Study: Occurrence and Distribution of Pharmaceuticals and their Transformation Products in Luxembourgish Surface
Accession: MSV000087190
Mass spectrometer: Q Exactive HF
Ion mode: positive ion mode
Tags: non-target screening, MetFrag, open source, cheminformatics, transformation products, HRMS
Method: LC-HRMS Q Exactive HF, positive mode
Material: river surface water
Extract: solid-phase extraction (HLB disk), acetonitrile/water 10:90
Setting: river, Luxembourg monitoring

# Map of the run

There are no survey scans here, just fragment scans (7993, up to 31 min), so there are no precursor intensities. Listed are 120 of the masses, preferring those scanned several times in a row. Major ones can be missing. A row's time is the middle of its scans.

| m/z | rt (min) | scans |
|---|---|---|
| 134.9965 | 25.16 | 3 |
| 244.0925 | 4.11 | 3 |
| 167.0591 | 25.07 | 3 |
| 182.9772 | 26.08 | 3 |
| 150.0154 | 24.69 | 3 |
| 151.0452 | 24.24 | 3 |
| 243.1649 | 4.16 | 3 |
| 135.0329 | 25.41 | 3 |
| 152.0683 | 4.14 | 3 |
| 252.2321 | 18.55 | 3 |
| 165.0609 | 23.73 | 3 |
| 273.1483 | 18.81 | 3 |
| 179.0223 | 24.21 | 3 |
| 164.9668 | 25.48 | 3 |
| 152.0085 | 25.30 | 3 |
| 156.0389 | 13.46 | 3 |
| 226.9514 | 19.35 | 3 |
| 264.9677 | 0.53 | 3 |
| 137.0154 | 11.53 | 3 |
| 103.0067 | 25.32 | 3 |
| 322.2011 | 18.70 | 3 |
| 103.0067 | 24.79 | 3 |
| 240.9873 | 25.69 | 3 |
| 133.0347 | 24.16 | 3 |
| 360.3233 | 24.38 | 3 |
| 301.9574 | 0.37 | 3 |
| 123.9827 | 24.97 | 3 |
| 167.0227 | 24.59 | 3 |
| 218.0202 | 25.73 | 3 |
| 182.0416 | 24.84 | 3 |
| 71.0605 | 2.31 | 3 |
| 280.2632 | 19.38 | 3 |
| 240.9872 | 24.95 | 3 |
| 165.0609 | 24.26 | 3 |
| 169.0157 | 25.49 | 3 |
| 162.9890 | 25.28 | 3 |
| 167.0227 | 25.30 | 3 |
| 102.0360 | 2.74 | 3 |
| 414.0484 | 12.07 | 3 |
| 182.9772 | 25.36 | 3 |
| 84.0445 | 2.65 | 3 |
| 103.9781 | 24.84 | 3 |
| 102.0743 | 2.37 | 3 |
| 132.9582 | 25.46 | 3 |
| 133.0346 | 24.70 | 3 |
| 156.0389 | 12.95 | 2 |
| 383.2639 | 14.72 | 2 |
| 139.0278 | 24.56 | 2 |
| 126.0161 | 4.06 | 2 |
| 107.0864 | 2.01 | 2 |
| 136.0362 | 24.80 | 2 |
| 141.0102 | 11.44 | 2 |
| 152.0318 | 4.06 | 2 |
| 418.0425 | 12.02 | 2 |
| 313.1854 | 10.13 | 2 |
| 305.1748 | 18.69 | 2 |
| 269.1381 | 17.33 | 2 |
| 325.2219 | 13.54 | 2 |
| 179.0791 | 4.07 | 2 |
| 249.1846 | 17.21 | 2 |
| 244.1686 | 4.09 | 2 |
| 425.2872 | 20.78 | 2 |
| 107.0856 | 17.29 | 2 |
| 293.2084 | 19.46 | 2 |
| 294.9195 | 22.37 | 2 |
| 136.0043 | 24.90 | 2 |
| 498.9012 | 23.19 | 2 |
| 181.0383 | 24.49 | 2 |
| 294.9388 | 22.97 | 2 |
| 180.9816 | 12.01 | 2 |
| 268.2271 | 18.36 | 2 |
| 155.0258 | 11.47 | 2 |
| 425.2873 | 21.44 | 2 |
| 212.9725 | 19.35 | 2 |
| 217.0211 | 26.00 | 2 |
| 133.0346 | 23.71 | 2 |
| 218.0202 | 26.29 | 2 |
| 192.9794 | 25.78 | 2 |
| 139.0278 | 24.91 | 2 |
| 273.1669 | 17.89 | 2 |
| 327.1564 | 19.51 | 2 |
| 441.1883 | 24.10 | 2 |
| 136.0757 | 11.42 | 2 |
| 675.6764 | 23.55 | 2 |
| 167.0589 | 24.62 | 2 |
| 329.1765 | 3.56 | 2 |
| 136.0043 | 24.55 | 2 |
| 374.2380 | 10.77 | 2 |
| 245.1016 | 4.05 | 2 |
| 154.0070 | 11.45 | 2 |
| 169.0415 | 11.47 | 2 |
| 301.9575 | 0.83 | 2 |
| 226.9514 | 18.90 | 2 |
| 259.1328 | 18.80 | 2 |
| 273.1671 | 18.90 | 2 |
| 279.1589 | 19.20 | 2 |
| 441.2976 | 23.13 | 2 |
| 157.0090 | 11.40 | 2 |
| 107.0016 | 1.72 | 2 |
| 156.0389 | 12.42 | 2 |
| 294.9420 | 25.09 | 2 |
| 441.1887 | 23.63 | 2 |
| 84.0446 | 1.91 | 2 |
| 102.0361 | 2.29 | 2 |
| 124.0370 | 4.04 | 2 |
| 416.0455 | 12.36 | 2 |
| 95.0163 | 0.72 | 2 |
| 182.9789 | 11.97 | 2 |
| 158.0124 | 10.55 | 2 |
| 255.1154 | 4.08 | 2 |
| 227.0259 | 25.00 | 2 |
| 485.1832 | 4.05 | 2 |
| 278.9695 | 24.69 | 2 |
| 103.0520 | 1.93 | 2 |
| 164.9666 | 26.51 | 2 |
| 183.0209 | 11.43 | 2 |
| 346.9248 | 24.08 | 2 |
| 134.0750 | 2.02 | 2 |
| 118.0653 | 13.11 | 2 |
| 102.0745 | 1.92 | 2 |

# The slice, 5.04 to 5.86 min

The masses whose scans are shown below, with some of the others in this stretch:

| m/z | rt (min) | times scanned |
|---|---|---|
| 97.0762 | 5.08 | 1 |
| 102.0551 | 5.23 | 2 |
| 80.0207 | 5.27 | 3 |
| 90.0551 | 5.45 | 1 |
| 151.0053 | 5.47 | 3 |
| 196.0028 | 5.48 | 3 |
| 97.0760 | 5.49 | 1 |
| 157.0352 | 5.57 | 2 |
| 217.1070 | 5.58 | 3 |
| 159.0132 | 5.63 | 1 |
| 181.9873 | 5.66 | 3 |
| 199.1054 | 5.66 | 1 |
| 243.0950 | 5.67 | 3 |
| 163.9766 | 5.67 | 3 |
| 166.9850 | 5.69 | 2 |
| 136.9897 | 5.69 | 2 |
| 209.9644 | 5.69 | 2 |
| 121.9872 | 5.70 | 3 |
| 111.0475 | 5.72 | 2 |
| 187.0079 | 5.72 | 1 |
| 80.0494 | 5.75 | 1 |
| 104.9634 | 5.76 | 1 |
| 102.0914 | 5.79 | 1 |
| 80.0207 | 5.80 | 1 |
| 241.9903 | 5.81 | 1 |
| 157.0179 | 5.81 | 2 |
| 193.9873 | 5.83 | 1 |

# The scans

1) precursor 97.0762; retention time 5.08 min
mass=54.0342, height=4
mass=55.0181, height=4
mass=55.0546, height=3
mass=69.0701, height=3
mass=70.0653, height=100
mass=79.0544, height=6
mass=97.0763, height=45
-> Ion C5H9N2+, likely [M+H]+ of C5H8N2; structure open. Estimated probability 0.92.
Peak formulas, by exact mass:
m/z 70.0653 C4H8N+ (HCN lost)
m/z 97.0763 C5H9N2+ (precursor)
Ranked candidates for C5H8N2 [M+H]+:
0.30 pyrrolidine-2-carbonitrile, N#CC1CCCN1
0.70 other

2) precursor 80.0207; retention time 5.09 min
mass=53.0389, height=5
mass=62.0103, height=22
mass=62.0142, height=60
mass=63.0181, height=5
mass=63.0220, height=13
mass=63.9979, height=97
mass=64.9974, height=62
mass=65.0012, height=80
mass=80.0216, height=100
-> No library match. Formula: undetermined. Neutral losses: H2O to 62.0103.

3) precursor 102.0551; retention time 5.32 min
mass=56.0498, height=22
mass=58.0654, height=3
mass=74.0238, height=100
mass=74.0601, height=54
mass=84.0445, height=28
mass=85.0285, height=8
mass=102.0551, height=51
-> Likely Homoserine lactone, NC1CCOC1=O (C4H7NO2, [M+H]+). Estimated probability 0.76. Class: Carboxylic acids and derivatives.
Peak formulas, by exact mass:
m/z 56.0498 C3H6N+ (CH2O2 lost)
m/z 74.0238 C2H4NO2+ (C2H4 lost)
m/z 74.0601 C3H8NO+ (CO lost)
m/z 84.0445 C4H6NO+ (H2O lost)
m/z 85.0285 C4H5O2+ (NH3 lost)
m/z 102.0551 C4H8NO2+ (precursor)
Ranked candidates for C4H7NO2 [M+H]+:
0.76 Homoserine lactone, NC1CCOC1=O
0.24 other

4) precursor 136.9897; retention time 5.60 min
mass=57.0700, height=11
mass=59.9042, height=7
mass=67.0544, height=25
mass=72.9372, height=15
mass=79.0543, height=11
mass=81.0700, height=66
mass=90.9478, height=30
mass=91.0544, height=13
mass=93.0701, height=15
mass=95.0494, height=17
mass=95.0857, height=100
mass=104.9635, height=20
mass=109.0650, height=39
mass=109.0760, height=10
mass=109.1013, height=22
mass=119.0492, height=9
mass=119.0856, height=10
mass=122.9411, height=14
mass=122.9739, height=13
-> Likely iron adduct ion: FeC2H9O3+. This scan alone may not settle the call. Estimated probability 0.95.

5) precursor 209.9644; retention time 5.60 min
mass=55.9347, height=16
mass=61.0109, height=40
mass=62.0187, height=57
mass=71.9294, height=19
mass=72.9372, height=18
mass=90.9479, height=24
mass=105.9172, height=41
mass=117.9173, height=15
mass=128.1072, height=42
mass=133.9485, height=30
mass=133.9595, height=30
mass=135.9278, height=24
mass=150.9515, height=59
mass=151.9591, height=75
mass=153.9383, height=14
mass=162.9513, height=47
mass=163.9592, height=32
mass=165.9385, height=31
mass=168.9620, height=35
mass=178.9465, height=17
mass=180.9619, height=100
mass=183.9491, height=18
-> Likely inorganic or metal-containing ion. Estimated probability 0.80.

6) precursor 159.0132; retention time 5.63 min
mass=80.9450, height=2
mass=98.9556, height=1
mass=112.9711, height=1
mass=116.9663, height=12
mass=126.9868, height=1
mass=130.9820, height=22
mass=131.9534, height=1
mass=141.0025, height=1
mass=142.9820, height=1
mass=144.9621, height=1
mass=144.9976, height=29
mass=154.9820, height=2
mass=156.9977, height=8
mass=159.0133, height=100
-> Likely inorganic or metal-containing ion. This scan alone may not settle the call. Estimated probability 0.78.

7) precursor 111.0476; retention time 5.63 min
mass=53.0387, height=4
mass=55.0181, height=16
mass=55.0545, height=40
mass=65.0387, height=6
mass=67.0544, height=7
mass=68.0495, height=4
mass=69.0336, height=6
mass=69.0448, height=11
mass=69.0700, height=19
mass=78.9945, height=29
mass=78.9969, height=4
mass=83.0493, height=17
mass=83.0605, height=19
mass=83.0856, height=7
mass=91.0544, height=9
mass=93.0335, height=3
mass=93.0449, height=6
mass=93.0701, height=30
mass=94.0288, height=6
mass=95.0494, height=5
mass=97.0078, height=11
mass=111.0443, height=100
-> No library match. Formula: undetermined.

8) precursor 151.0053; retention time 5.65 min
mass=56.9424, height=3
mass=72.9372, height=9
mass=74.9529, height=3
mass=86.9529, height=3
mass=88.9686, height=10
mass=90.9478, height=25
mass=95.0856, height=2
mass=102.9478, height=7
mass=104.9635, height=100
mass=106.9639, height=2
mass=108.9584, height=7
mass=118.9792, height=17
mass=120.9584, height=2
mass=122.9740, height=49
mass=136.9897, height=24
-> Likely inorganic or metal-containing ion. Estimated probability 0.80.

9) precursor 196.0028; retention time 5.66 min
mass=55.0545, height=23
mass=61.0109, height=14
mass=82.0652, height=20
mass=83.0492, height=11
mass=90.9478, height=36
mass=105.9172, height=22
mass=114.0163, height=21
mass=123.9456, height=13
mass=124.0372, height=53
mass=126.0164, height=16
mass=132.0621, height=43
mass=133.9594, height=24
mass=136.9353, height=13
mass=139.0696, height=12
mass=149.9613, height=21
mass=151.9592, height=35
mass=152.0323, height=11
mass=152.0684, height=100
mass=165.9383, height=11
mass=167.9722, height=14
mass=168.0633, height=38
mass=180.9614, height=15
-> Likely inorganic or metal-containing ion. This scan alone may not settle the call. Estimated probability 0.78.

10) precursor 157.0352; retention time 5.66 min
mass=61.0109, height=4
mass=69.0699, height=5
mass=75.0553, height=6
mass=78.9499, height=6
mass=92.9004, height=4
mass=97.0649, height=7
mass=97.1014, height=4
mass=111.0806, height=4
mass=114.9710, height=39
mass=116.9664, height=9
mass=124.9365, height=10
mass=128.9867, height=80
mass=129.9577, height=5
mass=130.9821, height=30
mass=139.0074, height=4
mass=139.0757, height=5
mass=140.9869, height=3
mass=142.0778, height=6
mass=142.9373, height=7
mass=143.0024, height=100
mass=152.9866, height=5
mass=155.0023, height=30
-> Best ion formula, uncertain: C4H13O2S2+. This ion alone may not settle the call.

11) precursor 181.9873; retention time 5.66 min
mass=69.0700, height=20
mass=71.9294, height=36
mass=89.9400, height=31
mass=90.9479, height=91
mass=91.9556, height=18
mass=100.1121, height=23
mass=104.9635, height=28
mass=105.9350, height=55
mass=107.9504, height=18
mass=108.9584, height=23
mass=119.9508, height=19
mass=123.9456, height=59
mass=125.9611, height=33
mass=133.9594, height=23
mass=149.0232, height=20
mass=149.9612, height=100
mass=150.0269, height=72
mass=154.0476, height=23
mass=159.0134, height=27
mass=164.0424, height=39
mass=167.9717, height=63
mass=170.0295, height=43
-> Likely inorganic or metal-containing ion. Estimated probability 0.80.

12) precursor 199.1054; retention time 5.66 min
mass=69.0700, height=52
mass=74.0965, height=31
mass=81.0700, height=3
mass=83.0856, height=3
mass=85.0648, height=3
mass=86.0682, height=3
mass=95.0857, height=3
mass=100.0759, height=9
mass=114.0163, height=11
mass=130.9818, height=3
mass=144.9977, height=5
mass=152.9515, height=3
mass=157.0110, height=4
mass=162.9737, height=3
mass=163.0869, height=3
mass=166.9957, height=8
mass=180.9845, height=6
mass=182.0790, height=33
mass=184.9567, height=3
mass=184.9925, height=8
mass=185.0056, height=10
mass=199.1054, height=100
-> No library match. Ranked ion formulas (unconfirmed): C7H16N2NaO3+ 0.63. Top candidate: [M+Na]+ of C7H16N2O3. Assuming C7H16N2NaO3+: assigned ions: 182.0790 C7H13NNaO3+, 114.0163 C2H5NNaO3+, 100.0759 C5H10NO+, 95.0857 C7H11+, 85.0648 C5H9O+, 83.0856 C6H11+, 81.0700 C6H9+, 74.0965 C4H12N+, 69.0700 C5H9+. Neutral losses: NH3 to 182.0790.

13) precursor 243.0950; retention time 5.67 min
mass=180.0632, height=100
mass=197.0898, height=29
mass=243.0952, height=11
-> Tentatively N(6)-trifluoroacetyl-lysine, NC(CCCCNC(=O)C(F)(F)F)C(=O)O (C8H13F3N2O3, [M+H]+). Estimated probability 0.64. Class: Carboxylic acids and derivatives.
Peak formulas, by exact mass:
m/z 180.0632 C7H9F3NO+ (CH5NO2 lost)
m/z 197.0898 C7H12F3N2O+ (CH2O2 lost)
m/z 243.0952 C8H14F3N2O3+ (precursor)
Ranked candidates for C8H13F3N2O3 [M+H]+:
0.64 N(6)-trifluoroacetyl-lysine, NC(CCCCNC(=O)C(F)(F)F)C(=O)O
0.36 other

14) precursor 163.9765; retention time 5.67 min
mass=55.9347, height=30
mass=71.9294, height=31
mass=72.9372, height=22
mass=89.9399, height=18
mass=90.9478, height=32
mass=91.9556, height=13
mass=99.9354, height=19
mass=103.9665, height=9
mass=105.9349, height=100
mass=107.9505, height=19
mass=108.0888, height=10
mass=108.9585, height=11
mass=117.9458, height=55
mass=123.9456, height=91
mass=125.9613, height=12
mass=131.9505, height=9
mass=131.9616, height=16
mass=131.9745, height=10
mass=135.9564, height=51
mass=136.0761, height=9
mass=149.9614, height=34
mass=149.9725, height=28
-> Likely inorganic or metal-containing ion. Estimated probability 0.80.

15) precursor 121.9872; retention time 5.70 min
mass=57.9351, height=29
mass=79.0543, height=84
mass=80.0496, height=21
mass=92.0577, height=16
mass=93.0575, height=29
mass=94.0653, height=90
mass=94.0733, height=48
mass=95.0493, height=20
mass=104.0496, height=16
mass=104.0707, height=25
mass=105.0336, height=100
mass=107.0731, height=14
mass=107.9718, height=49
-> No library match. Formula: undetermined.

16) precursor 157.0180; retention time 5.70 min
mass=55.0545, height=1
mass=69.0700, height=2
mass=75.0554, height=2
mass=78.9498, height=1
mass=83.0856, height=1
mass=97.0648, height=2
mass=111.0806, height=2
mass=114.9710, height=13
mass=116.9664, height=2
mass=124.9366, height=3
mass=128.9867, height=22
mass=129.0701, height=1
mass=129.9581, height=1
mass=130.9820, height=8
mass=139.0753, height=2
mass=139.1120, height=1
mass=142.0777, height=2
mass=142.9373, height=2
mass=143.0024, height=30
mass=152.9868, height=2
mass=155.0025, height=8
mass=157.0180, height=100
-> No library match. Formula: undetermined. Neutral losses: C2H4 to 128.9867, C3H6 to 114.9710.

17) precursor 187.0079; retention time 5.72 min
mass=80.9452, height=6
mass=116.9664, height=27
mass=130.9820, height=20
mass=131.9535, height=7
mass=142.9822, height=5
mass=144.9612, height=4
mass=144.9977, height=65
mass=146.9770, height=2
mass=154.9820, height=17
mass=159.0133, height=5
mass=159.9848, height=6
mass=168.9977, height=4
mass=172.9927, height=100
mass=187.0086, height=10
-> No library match. Formula: undetermined. Neutral losses: CH4O to 154.9820, C2H2O to 144.9977.

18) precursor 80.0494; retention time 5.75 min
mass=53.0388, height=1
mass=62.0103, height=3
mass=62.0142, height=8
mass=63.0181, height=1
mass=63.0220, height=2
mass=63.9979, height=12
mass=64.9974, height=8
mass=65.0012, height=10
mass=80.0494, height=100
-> Best ion formula, uncertain: C5H6N+.

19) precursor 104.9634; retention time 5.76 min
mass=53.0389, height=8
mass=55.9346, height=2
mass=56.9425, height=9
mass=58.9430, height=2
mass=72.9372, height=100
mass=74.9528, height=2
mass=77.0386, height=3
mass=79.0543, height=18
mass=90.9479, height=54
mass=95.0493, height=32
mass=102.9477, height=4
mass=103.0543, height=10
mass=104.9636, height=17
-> Likely iron adduct ion: FeCH5O2+. Estimated probability 0.97.

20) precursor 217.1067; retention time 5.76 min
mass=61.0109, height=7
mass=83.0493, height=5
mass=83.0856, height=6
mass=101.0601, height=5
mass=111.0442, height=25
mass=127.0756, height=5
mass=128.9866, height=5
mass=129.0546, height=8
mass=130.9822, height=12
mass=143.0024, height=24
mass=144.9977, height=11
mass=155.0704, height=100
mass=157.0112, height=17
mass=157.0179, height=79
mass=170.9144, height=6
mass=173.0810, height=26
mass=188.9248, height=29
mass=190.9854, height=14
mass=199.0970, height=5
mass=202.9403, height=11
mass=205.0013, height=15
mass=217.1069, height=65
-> Ion formula C10H17O5+; adduct and structure open. This scan alone may not settle the call.

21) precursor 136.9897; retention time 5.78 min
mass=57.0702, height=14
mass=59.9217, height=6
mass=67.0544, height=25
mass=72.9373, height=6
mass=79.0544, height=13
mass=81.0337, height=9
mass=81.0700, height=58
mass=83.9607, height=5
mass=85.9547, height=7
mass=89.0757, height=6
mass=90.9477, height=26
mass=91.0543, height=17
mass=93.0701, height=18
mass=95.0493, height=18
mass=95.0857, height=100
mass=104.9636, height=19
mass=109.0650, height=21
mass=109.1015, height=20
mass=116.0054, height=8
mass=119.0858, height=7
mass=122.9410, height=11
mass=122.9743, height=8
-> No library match. Formula: undetermined. Neutral losses: CH4O to 104.9636, C2H6O to 90.9477.

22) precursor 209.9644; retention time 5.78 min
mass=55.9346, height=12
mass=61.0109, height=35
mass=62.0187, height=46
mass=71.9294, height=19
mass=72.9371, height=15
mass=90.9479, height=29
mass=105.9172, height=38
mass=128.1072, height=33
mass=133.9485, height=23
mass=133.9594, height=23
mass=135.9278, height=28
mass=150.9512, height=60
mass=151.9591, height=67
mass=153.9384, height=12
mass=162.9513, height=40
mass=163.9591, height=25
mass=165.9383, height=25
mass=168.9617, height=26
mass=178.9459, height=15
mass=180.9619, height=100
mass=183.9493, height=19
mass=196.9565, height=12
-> Likely inorganic or metal-containing ion. Estimated probability 0.80.

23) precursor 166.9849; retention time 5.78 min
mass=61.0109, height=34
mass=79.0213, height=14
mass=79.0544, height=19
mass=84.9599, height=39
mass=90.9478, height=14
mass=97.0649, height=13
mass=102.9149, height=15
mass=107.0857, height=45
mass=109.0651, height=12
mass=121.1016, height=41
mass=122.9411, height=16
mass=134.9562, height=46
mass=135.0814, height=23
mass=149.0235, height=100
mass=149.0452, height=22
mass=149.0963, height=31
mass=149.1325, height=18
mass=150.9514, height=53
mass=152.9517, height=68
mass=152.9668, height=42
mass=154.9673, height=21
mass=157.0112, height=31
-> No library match. Formula: undetermined.

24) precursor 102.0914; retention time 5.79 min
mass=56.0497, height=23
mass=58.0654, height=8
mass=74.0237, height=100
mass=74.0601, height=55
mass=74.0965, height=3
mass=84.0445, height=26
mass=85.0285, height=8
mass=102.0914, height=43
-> Ion formula C5H12NO+; adduct and structure open.

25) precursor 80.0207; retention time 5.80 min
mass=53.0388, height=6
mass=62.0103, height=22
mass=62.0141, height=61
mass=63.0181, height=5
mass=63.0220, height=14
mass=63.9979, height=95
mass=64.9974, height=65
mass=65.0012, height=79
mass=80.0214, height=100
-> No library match. Formula: undetermined. Neutral losses: H2O to 62.0103.

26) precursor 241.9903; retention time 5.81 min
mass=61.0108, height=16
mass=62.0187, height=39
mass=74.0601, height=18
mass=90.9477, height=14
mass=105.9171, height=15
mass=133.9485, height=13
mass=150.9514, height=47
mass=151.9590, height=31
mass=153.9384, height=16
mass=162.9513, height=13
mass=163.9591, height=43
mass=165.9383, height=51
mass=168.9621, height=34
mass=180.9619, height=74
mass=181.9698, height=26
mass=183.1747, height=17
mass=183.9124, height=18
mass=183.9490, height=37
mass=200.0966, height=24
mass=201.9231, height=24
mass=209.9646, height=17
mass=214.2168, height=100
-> Likely inorganic or metal-containing ion. Estimated probability 0.80.

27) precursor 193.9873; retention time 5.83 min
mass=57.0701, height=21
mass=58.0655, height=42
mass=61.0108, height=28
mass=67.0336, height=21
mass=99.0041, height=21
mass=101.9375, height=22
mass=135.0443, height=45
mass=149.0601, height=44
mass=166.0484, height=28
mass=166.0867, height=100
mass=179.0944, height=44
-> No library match. Formula: undetermined.

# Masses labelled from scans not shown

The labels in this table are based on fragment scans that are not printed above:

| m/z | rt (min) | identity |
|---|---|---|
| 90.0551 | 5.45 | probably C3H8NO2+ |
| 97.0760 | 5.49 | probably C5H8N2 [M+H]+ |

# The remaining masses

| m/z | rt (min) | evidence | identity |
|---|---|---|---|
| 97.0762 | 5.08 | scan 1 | probably C5H8N2 [M+H]+ |
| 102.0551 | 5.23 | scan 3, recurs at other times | likely Homoserine lactone, C4H7NO2 [M+H]+ (perhaps background, or a peak's tail) |
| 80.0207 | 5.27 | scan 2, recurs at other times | unlabelled (perhaps background, or a peak's tail) |
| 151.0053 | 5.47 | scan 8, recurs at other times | probably an inorganic or metal-containing ion (perhaps background, or a peak's tail) |
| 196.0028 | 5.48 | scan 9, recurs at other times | probably an inorganic or metal-containing ion (perhaps background, or a peak's tail) |
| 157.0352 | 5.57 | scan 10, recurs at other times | tentatively C4H13O2S2+ (perhaps background, or a peak's tail) |
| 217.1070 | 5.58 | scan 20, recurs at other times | probably C10H17O5+ (perhaps background, or a peak's tail) |
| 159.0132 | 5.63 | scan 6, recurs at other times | probably an inorganic or metal-containing ion (perhaps background, or a peak's tail) |
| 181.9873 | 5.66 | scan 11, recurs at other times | probably an inorganic or metal-containing ion (perhaps background, or a peak's tail) |
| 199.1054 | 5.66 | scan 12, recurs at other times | unlabelled (perhaps background, or a peak's tail) |
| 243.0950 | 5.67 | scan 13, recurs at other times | tentatively N(6)-trifluoroacetyl-lysine, C8H13F3N2O3 [M+H]+ (perhaps background, or a peak's tail) |
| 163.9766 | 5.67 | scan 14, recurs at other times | probably an inorganic or metal-containing ion (perhaps background, or a peak's tail) |
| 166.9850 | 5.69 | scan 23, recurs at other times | unlabelled (perhaps background, or a peak's tail) |
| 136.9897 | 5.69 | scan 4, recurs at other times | probably an iron adduct ion (perhaps background, or a peak's tail) |
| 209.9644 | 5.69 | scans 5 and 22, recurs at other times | probably an inorganic or metal-containing ion (perhaps background, or a peak's tail) |
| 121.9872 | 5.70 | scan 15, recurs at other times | unlabelled (perhaps background, or a peak's tail) |
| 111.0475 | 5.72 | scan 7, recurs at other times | unlabelled (perhaps background, or a peak's tail) |
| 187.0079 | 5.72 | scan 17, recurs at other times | unlabelled (perhaps background, or a peak's tail) |
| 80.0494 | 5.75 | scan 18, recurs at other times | tentatively C5H6N+ (perhaps background, or a peak's tail) |
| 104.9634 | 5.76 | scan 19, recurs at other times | probably an iron adduct ion (perhaps background, or a peak's tail) |
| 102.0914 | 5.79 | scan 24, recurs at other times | probably C5H12NO+ (perhaps background, or a peak's tail) |
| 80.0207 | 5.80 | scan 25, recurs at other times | unlabelled (perhaps background, or a peak's tail) |
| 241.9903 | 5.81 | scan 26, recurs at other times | probably an inorganic or metal-containing ion (perhaps background, or a peak's tail) |
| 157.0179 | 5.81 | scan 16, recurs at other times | unlabelled (perhaps background, or a peak's tail) |
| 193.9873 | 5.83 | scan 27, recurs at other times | unlabelled (perhaps background, or a peak's tail) |